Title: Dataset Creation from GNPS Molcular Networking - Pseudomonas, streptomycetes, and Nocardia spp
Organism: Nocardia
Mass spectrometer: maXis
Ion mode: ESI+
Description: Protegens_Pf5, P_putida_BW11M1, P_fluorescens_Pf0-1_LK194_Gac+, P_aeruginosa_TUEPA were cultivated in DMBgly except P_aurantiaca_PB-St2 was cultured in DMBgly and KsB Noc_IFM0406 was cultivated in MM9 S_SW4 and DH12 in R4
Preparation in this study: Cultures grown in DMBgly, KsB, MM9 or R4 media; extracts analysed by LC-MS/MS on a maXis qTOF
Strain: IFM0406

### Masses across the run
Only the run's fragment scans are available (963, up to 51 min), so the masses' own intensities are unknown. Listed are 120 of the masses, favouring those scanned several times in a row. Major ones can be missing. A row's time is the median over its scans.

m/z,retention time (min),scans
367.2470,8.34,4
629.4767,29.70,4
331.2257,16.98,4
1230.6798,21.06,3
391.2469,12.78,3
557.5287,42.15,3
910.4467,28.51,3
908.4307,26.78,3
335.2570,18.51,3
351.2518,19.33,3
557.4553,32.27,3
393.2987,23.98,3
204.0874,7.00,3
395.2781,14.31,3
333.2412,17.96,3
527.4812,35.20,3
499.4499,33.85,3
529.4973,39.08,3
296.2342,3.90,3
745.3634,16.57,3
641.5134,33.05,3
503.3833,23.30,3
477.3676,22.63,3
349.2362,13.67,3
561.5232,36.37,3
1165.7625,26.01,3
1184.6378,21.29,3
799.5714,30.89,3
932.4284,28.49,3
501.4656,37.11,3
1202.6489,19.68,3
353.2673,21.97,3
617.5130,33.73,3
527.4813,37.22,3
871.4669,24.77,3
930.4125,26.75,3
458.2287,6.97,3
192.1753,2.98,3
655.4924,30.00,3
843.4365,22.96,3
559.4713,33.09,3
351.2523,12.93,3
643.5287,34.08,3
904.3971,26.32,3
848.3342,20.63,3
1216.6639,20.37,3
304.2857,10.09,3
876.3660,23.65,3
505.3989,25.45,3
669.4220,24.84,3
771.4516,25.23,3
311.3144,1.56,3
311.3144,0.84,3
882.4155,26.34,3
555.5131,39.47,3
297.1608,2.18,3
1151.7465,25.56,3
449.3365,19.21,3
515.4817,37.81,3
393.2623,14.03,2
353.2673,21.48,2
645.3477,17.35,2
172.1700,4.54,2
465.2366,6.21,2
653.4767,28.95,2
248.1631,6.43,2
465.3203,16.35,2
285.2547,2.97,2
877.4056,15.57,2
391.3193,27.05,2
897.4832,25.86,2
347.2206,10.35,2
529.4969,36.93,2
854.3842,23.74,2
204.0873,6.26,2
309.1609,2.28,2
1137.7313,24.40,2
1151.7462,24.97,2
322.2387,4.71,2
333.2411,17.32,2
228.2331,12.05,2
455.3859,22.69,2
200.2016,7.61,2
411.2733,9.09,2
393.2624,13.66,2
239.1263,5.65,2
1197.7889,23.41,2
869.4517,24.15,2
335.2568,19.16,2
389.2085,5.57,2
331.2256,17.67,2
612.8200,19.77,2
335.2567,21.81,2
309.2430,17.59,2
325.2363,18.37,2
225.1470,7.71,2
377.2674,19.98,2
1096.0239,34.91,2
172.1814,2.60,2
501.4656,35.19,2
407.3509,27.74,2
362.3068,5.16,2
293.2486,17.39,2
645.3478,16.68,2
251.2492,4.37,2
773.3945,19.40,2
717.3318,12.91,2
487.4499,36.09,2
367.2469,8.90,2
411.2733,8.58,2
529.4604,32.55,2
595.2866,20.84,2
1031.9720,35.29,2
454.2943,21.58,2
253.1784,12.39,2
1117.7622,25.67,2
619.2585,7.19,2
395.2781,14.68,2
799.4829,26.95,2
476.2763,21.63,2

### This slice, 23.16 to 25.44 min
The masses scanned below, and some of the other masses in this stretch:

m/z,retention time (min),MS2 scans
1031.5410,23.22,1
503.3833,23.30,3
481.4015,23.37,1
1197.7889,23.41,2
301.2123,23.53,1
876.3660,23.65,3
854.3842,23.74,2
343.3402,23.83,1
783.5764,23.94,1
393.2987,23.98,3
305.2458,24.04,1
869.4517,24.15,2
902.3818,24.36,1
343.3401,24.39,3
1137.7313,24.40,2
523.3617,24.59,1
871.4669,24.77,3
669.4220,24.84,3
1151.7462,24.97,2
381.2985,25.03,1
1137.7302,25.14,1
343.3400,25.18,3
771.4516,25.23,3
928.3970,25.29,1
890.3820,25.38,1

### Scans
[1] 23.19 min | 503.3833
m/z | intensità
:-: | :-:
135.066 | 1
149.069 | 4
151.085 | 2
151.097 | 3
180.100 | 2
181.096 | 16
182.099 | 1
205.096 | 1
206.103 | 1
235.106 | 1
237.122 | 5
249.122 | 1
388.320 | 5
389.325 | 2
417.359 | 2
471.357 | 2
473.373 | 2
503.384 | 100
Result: Precursor loses CH2O to 473.373, CH4O to 471.357.

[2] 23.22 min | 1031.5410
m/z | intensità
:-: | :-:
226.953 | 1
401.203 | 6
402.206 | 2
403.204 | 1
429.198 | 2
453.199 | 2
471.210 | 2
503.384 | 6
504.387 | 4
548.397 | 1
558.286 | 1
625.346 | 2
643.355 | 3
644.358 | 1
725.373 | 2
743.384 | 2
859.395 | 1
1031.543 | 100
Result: Tentative composition C49H71N14O11+.
Possible structures for C49H70N14O11 [M+H]+ (probability): Angiotensinamide, CC(C)C(NC(=O)C(CCCN=C(N)N)NC(=O)C(N)CC(N)=O)C(=O)NC(Cc1ccc(O)cc1)C(=O)NC(C(=O)NC(Cc1cnc[nH]1)C(=O)N1CCCC1C(=O)NC(Cc1ccccc1)C(=O)O)C(C)C (0.47) | other (0.53)

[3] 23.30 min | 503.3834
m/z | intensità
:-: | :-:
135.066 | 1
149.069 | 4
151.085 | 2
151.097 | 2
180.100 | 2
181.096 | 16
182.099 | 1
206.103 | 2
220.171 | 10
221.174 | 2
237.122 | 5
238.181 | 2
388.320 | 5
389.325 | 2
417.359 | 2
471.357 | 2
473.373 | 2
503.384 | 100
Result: Precursor loses CH2O to 473.373, CH4O to 471.357.

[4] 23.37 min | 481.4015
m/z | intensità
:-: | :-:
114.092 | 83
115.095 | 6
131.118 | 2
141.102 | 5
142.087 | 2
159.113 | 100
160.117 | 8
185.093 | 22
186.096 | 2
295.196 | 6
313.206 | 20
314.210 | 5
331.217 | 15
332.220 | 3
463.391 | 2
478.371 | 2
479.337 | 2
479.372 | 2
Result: Formula candidates: C28H53N2O4+ 0.75. The first would be C28H52N2O4 as [M+H]+. Assuming C28H53N2O4+: fragments: 185.093 C8H13N2O3+, 159.113 C7H15N2O2+, 141.102 C7H13N2O+, 114.092 C6H12NO+.

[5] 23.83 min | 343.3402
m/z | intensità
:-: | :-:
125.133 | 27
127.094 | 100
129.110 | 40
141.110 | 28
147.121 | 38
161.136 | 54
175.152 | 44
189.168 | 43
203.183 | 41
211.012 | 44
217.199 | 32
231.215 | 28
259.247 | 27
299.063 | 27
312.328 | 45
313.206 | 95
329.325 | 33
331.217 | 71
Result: Low-mass fragments fit 125.133 C9H17+.

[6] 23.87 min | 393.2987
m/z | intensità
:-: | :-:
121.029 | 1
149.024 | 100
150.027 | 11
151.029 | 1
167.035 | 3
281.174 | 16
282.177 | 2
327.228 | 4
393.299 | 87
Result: Likely formula C22H42O4 ([M+Na]+, ion C22H42NaO4+).

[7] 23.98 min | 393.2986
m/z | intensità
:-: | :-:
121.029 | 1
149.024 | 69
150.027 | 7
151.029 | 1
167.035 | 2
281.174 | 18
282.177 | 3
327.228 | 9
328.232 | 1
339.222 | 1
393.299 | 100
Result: Likely formula C22H42O4 ([M+Na]+, ion C22H42NaO4+).

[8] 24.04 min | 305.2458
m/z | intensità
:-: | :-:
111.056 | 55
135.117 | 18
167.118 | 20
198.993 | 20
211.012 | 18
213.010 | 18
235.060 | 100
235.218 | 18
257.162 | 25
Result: Low-mass fragments fit 135.117 C10H15+.

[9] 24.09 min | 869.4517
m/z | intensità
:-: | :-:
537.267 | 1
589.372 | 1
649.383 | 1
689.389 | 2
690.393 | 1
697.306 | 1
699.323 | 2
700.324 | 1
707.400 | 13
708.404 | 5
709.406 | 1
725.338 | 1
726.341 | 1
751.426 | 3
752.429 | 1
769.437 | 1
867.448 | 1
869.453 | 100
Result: Likely formula C42H70O17 ([M+Na]+, ion C42H70NaO17+).
Fragment ions: 649.383 C32H57O13+ | 689.389 C36H58NaO11+ (C6H12O6 lost) | 697.306 C32H50NaO15+ (C10H20O2 lost) | 707.400 C36H60NaO12+ (C6H10O5 lost) | 725.338 C34H54NaO15+ (C8H16O2 lost)

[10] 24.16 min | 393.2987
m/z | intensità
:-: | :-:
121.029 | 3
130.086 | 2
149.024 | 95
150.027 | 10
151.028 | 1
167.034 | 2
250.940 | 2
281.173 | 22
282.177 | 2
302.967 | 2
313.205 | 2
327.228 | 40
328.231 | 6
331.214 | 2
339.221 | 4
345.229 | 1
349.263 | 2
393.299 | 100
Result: Tentatively Di(2-ethylhexyl) adipate, CCCCC(CC)COC(=O)CCCCC(=O)OCC(CC)CCCC (C22H42O4, [M+Na]+).

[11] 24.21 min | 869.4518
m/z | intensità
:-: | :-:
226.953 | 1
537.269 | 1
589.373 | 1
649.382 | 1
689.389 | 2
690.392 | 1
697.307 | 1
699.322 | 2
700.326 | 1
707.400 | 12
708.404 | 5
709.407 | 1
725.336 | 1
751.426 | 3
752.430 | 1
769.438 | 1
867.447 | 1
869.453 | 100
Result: Likely formula C42H70O17 ([M+Na]+, ion C42H70NaO17+).
Fragment ions: 689.389 C36H58NaO11+ (C6H12O6 lost) | 697.307 C32H50NaO15+ (C10H20O2 lost) | 707.400 C36H60NaO12+ (C6H10O5 lost) | 725.336 C34H54NaO15+ (C8H16O2 lost)

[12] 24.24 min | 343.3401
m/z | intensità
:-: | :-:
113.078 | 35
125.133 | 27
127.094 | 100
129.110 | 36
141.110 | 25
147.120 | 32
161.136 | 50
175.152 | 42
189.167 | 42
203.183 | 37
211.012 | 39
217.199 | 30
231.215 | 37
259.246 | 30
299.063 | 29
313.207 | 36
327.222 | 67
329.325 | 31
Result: Low-mass fragments fit 125.133 C9H17+.

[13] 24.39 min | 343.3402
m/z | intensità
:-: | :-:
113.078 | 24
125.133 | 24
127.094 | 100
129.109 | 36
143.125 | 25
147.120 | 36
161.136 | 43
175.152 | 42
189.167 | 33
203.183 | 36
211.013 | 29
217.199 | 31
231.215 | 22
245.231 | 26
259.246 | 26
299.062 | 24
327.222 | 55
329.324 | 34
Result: Low-mass fragments fit 125.133 C9H17+.

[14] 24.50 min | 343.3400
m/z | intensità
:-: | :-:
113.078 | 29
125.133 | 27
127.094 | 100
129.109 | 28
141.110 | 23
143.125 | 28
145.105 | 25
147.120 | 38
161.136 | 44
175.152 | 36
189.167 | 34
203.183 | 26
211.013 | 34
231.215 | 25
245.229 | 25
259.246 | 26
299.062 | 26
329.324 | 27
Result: Low-mass fragments fit 125.133 C9H17+.

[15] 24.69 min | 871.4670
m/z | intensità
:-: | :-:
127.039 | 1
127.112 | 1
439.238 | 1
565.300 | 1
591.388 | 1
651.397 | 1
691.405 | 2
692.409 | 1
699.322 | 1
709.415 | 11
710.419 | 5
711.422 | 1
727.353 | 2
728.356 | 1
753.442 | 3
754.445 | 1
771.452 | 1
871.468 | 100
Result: Tentative composition C42H72NaO17+.
Fragment ions: 127.039 C6H7O3+ | 127.112 C8H15O+ | 691.405 C36H60NaO11+ (C6H12O6 lost) | 699.322 C32H52NaO15+ (C10H20O2 lost) | 709.415 C36H62NaO12+ (C6H10O5 lost) | 727.353 C34H56NaO15+ (C8H16O2 lost) | 871.468 C42H72NaO17+ precursor

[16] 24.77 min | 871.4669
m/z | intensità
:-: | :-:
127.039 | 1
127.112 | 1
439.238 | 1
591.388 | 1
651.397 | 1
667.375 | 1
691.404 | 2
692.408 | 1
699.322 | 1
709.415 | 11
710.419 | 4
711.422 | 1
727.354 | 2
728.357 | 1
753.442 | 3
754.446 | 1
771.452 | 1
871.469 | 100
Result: Tentative composition C42H72NaO17+.
Fragment ions: 127.039 C6H7O3+ | 127.112 C8H15O+ | 667.375 C28H59O17+ | 691.404 C36H60NaO11+ (C6H12O6 lost) | 699.322 C32H52NaO15+ (C10H20O2 lost) | 709.415 C36H62NaO12+ (C6H10O5 lost) | 727.354 C34H56NaO15+ (C8H16O2 lost) | 871.469 C42H72NaO17+ precursor

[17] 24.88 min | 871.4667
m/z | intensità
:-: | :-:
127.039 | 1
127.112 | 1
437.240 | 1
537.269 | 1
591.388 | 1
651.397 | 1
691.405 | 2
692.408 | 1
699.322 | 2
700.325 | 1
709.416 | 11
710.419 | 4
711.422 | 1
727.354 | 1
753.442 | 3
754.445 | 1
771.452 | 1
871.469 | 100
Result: Tentative composition C42H72NaO17+.
Fragment ions: 127.039 C6H7O3+ | 127.112 C8H15O+ | 437.240 C20H37O10+ | 691.405 C36H60NaO11+ (C6H12O6 lost) | 699.322 C32H52NaO15+ (C10H20O2 lost) | 709.416 C36H62NaO12+ (C6H10O5 lost) | 727.354 C34H56NaO15+ (C8H16O2 lost) | 871.469 C42H72NaO17+ precursor

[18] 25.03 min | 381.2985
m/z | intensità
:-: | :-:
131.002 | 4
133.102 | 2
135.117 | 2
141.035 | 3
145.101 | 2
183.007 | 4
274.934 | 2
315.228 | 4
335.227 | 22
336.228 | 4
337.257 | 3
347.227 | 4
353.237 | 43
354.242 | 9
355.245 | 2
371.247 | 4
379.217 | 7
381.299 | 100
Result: Low-mass fragments fit 135.117 C10H15+, 133.102 C10H13+.

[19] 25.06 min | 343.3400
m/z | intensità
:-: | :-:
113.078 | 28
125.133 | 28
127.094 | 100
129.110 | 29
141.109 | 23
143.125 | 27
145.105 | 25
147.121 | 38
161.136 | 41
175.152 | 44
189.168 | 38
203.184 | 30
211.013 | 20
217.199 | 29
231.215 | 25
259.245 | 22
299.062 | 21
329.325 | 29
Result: Low-mass fragments fit 125.133 C9H17+.

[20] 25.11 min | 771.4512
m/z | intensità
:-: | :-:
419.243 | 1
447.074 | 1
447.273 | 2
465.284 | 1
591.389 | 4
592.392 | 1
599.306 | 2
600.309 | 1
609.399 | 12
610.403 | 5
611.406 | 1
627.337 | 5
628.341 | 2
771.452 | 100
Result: Tentative composition C38H68NaO14+.
Fragment ions: 447.074 C15H20NaO14+ | 447.273 C24H40NaO6+ | 591.389 C32H56NaO8+ (C6H12O6 lost) | 599.306 C28H48NaO12+ (C10H20O2 lost) | 609.399 C32H58NaO9+ (C6H10O5 lost) | 627.337 C30H52NaO12+ (C8H16O2 lost) | 771.452 C38H68NaO14+ precursor

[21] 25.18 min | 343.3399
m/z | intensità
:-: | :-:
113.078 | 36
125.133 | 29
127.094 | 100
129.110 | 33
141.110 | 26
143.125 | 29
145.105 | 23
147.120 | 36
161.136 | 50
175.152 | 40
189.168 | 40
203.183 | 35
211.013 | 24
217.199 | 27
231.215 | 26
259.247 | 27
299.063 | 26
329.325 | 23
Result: Low-mass fragments fit 125.133 C9H17+.

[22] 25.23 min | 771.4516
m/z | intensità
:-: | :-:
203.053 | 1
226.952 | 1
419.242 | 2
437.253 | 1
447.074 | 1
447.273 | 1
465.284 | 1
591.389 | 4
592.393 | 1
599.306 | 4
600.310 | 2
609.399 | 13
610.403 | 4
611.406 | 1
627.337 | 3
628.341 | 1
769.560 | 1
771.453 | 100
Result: Tentative composition C38H68NaO14+.
Fragment ions: 203.053 C6H12NaO6+ | 447.074 C15H20NaO14+ | 447.273 C24H40NaO6+ | 591.389 C32H56NaO8+ (C6H12O6 lost) | 599.306 C28H48NaO12+ (C10H20O2 lost) | 609.399 C32H58NaO9+ (C6H10O5 lost) | 627.337 C30H52NaO12+ (C8H16O2 lost) | 771.453 C38H68NaO14+ precursor

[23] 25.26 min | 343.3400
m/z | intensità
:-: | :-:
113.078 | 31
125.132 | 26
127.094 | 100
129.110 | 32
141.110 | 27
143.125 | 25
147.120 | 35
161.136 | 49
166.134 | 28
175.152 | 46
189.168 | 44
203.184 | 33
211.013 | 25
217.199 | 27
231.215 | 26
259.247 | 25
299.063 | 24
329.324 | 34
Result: Low-mass fragments fit 125.132 C9H17+.

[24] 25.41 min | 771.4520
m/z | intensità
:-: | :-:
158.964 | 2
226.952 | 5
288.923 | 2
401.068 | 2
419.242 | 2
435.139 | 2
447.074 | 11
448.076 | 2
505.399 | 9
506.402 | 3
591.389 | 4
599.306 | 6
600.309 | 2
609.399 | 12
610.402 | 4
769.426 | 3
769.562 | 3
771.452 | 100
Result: Precursor loses C6H10O5 to 609.399, C6H12O6 to 591.389.

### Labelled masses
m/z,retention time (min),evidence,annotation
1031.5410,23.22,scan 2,tentatively C49H71N14O11+
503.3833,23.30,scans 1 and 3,unknown
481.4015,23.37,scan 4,unknown
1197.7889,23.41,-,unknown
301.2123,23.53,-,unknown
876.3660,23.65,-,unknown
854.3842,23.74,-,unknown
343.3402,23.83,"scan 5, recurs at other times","unknown (perhaps background, or a peak's tail)"
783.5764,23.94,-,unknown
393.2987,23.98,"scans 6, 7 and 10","tentatively Di(2-ethylhexyl) adipate, C22H42O4 [M+Na]+, usually a lab contaminant"
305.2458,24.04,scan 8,unknown
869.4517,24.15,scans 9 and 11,probably C42H70O17 [M+Na]+
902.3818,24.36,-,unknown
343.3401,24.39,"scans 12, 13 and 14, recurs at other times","unknown (perhaps background, or a peak's tail)"
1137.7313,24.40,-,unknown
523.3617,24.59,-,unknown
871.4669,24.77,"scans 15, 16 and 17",tentatively C42H72NaO17+
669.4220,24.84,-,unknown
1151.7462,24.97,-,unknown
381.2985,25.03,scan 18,unknown
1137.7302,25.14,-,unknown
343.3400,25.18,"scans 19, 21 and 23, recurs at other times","unknown (perhaps background, or a peak's tail)"
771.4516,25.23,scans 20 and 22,tentatively C38H68NaO14+
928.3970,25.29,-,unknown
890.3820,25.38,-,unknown